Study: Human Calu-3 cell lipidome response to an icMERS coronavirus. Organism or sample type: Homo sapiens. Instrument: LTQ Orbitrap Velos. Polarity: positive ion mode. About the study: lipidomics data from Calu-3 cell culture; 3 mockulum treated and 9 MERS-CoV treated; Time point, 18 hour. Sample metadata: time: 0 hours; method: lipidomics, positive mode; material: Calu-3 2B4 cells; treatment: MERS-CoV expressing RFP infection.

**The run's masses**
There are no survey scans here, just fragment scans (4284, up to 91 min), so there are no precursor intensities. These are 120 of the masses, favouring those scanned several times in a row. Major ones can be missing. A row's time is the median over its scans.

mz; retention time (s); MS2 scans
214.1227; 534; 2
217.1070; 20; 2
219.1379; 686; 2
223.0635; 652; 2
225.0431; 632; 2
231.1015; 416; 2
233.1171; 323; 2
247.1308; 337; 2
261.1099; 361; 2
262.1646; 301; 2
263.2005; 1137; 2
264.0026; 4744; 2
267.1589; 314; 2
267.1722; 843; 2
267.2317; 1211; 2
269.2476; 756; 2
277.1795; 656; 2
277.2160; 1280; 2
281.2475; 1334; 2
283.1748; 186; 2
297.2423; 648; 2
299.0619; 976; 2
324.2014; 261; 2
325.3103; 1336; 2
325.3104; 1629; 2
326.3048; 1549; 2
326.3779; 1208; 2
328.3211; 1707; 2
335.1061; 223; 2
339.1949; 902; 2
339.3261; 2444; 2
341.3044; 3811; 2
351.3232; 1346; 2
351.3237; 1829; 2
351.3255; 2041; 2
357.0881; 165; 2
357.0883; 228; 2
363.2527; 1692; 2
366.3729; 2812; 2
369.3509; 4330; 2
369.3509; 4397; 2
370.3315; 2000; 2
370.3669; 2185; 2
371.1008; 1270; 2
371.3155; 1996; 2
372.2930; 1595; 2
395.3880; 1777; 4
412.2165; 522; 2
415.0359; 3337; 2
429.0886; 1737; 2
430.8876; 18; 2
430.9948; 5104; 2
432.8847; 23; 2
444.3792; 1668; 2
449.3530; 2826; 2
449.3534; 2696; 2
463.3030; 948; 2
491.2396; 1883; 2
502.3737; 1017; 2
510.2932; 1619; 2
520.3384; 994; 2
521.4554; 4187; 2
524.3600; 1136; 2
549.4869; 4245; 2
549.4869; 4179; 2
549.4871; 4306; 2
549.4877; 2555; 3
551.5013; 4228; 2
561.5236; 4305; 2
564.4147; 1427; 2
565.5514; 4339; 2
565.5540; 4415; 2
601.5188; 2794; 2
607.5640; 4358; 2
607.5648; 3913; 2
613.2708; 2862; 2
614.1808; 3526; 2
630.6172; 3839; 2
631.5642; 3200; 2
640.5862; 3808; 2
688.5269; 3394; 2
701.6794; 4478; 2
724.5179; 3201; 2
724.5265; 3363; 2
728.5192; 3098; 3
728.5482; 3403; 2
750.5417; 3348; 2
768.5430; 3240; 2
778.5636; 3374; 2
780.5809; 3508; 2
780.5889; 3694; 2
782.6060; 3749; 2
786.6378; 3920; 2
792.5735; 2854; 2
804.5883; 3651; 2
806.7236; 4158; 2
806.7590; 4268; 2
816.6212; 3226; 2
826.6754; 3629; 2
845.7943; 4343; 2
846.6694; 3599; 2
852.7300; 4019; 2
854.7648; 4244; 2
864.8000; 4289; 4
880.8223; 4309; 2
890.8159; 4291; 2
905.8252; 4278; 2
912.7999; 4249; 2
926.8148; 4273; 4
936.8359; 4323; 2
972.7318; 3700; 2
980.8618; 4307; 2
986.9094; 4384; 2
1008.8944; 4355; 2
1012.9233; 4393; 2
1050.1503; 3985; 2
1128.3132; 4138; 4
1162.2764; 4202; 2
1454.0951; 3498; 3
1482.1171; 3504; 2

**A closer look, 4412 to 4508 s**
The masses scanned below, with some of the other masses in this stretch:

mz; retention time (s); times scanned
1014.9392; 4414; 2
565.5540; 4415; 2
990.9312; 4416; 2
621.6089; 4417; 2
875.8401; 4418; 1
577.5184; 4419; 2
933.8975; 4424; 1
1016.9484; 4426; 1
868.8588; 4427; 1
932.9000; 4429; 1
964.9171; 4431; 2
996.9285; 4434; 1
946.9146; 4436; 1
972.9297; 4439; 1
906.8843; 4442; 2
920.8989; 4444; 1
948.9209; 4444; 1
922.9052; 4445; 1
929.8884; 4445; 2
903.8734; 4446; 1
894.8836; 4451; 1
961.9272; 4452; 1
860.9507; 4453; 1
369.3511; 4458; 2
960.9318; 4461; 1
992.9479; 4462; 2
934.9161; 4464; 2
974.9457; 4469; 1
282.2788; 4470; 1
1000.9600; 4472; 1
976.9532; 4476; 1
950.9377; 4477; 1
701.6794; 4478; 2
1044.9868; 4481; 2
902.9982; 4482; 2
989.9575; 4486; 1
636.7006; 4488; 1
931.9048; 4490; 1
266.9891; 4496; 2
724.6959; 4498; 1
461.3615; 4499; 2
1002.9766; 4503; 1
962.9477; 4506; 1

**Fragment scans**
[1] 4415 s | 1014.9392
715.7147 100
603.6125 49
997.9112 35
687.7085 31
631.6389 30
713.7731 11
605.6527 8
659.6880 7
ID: Ion formula C65H124NO6+; adduct and structure open. A better scan would help confirm this.

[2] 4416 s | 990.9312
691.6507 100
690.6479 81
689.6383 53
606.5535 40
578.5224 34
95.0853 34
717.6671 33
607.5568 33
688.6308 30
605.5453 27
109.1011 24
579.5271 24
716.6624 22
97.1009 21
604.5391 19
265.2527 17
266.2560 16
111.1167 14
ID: Tentative composition C63H122NO6+. What was isolated is the M+2 isotope of that ion.

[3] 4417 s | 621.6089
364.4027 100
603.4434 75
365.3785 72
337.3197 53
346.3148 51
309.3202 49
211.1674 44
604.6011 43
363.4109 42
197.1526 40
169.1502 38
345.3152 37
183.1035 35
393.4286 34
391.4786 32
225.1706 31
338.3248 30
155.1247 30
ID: No confident formula. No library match.

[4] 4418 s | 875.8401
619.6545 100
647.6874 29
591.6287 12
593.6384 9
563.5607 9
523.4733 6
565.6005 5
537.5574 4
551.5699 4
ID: Ion formula C57H111O5+; adduct and structure open. A better scan would help confirm this.

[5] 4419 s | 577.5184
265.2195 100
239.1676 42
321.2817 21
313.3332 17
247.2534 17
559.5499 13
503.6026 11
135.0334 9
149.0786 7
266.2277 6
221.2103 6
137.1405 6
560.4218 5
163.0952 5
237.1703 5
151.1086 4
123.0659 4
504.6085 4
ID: Ion formula C37H69O4+; adduct and structure open. A better scan would help confirm this.

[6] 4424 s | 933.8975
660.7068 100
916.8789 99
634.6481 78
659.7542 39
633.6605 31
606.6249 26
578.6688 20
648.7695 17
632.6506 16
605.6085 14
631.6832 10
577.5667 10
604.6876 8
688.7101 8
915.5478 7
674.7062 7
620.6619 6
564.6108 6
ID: Tentative composition C59H117N2O5+. A better scan would help confirm this.

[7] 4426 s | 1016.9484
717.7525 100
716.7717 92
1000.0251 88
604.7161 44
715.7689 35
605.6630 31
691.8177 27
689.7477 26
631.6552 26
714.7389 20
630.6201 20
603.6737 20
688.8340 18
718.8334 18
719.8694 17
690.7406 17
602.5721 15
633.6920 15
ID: Tentative composition C65H124NO6+. What was isolated is the M+2 isotope of that ion.

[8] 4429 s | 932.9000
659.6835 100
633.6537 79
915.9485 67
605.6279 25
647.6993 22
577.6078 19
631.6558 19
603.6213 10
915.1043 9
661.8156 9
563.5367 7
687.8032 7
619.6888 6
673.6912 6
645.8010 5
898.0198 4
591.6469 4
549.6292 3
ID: Tentative composition C60H118NO5+.

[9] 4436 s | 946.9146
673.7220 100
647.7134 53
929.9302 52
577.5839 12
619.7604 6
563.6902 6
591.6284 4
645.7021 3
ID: Tentative composition C61H120NO5+. A better scan would help confirm this.

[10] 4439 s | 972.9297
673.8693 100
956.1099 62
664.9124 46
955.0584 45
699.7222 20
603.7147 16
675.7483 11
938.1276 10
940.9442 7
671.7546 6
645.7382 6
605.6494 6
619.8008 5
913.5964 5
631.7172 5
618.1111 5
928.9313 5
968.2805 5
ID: Tentative composition C63H122NO5+. A better scan would help confirm this.

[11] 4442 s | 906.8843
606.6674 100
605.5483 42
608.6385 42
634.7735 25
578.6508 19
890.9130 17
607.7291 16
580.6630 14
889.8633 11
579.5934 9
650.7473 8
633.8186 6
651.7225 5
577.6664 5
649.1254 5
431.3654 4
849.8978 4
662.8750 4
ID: Tentative composition C58H116NO5+.

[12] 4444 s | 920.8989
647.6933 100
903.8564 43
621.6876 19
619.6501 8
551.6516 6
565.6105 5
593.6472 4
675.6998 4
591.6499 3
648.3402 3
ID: Tentative composition C59H118NO5+. A better scan would help confirm this.

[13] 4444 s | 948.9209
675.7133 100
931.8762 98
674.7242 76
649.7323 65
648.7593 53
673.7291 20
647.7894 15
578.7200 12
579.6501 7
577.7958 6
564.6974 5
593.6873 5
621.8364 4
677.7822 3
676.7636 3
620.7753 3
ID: Tentative composition C61H120NO5+. What was isolated is the M+2 isotope of that ion.

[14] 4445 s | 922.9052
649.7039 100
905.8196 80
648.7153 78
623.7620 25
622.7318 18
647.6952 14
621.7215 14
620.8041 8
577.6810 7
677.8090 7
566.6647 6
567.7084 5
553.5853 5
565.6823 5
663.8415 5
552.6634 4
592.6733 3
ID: Tentative composition C59H118NO5+. What was isolated is the M+2 isotope of that ion.

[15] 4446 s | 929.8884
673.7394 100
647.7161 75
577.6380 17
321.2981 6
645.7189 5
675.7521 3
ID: Tentative composition C61H117O5+. Another ion of the same compound would help confirm this.

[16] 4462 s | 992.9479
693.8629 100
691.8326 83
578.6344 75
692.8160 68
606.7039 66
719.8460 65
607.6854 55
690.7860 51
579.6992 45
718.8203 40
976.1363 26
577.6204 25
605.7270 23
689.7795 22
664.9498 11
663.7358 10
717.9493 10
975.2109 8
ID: Tentative composition C63H124NO6+. What was isolated is the M+2 isotope of that ion.

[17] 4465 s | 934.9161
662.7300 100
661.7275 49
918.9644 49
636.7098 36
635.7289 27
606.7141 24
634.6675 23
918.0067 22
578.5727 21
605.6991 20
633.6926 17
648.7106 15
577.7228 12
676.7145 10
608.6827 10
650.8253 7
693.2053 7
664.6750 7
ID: Tentative composition C60H120NO5+. A better scan would help confirm this.

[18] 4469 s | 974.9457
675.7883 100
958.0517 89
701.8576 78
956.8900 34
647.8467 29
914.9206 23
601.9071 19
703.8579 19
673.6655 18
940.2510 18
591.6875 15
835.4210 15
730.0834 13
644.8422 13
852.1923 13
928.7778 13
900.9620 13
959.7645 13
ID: Tentative composition C63H124NO5+. A better scan would help confirm this.

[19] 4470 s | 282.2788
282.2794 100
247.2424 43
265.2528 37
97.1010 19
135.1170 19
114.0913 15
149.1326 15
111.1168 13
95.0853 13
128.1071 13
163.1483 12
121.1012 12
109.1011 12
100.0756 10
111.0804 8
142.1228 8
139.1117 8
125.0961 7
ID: A weak lead: FA 18:1 amide, C18H35NO, [M+H]+.
Annotated peaks: 95.0853 = C7H11+ (loss of C11H25NO); 97.1010 = C7H13+ (loss of C11H23NO); 100.0756 = C5H10NO+ (loss of C13H26); 109.1011 = C8H13+ (loss of C10H23NO); 111.0804 = C7H11O+ (loss of C11H25N); 111.1168 = C8H15+ (loss of C10H21NO); 114.0913 = C6H12NO+ (loss of C12H24); 121.1012 = C9H13+; 125.0961 = C8H13O+ (loss of C10H23N); 128.1071 = C7H14NO+ (loss of C11H22); 135.1170 = C10H15+; 139.1117 = C9H15O+ (loss of C9H21N); 142.1228 = C8H16NO+ (loss of C10H20); 149.1326 = C11H17+; 247.2424 = C18H31+ (loss of H2O + NH3); 265.2528 = C18H33O+ (loss of NH3); 282.2794 = C18H36NO+ (precursor)

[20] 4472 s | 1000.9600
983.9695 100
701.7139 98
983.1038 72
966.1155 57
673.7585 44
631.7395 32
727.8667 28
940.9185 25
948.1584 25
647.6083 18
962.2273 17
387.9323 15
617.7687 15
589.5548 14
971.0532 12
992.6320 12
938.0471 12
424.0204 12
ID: Tentative composition C65H126NO5+. A better scan would help confirm this.

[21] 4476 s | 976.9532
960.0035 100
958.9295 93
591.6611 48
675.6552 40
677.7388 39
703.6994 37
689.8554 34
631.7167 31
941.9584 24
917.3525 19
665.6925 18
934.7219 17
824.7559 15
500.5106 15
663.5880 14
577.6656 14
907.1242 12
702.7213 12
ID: Tentative composition C63H124NO5+. What was isolated is the M+2 isotope of that ion.

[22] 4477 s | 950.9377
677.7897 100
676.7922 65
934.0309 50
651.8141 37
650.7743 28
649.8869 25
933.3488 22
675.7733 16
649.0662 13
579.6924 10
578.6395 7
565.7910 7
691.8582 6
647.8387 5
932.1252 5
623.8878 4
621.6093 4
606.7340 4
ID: Tentative composition C61H122NO5+. What was isolated is the M+2 isotope of that ion.

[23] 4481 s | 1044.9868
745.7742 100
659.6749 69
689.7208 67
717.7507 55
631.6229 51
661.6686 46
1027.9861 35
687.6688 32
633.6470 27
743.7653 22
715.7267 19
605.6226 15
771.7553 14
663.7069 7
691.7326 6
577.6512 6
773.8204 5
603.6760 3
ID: Tentative composition C67H130NO6+. A better scan would help confirm this.

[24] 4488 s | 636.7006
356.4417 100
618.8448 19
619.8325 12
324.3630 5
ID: Tentative composition C43H90NO+.

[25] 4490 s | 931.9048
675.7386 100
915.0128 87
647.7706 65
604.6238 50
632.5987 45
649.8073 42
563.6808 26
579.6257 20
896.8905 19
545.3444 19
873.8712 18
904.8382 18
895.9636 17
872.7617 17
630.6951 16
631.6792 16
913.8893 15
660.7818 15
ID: Tentative composition C61H119O5+.

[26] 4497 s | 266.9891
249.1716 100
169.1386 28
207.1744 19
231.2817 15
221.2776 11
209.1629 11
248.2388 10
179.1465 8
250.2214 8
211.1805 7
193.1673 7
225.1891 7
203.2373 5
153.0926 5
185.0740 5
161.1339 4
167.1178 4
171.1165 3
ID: Likely inorganic or metal-containing ion. A better scan would help confirm this.

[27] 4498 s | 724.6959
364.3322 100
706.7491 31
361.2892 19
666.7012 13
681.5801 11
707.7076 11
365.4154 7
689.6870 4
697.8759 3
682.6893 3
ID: Likely formula C49H86O2 ([M+NH4]+, ion C49H90NO2+).
Ranked candidates for C49H86O2 [M+NH4]+: CCCCCCCCCCCCCCCCCCCCC(=O)OC1CCC2(C)C(=CCC3C2CCC2(C)C(C(C)C=CC(C)C(C)C)CCC32)C1 (0.14); CCCCCCCCCCCC=CCCCCCCCC(=O)OC1CCC2(C)C(=CCC3C2CCC2(C)C(C(C)CCC(C)C(C)C)CCC32)C1 (0.06); not listed (0.80)
Annotated peaks: 361.2892 = C27H37+; 365.4154 = C26H53+; 666.7012 = C48H90+•

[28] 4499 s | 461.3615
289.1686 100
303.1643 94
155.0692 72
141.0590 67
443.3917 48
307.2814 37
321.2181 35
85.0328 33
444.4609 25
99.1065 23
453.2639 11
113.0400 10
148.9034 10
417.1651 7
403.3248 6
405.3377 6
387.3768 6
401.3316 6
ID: Tentative composition C29H49O4+. A better scan would help confirm this. Some main peaks are unassigned, so the spectrum may be mixed.

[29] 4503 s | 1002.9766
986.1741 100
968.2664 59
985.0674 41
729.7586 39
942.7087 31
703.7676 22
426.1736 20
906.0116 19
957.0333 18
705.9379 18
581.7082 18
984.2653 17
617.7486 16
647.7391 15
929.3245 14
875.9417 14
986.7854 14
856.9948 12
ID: Tentative composition C65H128NO5+. A better scan would help confirm this.

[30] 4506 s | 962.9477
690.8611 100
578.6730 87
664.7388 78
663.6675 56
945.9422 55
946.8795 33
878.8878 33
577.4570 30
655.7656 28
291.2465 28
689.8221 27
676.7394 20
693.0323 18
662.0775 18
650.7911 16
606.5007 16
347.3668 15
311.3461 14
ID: Tentative composition C62H124NO5+. A better scan would help confirm this.

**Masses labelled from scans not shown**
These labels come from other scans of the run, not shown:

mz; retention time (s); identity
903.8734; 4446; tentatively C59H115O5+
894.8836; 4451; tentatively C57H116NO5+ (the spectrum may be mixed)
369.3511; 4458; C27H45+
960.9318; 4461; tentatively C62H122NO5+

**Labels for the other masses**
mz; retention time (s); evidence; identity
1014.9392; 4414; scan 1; probably C65H124NO6+
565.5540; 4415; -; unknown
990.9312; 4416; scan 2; perhaps an isotope peak of C63H122NO6+
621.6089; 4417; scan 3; unknown
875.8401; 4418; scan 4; probably C57H111O5+
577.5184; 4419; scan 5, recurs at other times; probably C37H69O4+ (perhaps background, or a peak's tail)
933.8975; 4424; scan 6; tentatively C59H117N2O5+
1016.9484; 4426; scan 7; perhaps an isotope peak of C65H124NO6+
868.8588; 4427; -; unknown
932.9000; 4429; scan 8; tentatively C60H118NO5+
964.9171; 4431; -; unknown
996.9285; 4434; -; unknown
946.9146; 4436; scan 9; tentatively C61H120NO5+
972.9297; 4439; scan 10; tentatively C63H122NO5+
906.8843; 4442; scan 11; tentatively C58H116NO5+
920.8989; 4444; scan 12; tentatively C59H118NO5+
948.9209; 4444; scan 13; perhaps an isotope peak of C61H120NO5+
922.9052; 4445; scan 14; perhaps an isotope peak of C59H118NO5+
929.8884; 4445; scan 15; tentatively C61H117O5+
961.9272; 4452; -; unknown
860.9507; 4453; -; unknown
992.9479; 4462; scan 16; perhaps an isotope peak of C63H124NO6+
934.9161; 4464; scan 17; tentatively C60H120NO5+
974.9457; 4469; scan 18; tentatively C63H124NO5+
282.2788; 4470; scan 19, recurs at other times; tentatively FA 18:1 amide, C18H35NO [M+H]+, usually a lab contaminant (perhaps background, or a peak's tail)
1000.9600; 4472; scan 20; tentatively C65H126NO5+
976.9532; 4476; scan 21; perhaps an isotope peak of C63H124NO5+
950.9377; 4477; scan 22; perhaps an isotope peak of C61H122NO5+
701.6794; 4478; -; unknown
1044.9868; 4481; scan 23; tentatively C67H130NO6+
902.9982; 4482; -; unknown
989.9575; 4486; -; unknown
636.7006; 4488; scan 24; tentatively C43H90NO+
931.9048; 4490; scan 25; tentatively C61H119O5+
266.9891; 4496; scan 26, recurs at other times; probably an inorganic or metal-containing ion (perhaps background, or a peak's tail)
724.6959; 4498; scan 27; probably C49H86O2 [M+NH4]+
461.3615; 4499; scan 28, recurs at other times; tentatively C29H49O4+ (the spectrum may be mixed) (perhaps background, or a peak's tail)
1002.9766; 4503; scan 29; tentatively C65H128NO5+
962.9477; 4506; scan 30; tentatively C62H124NO5+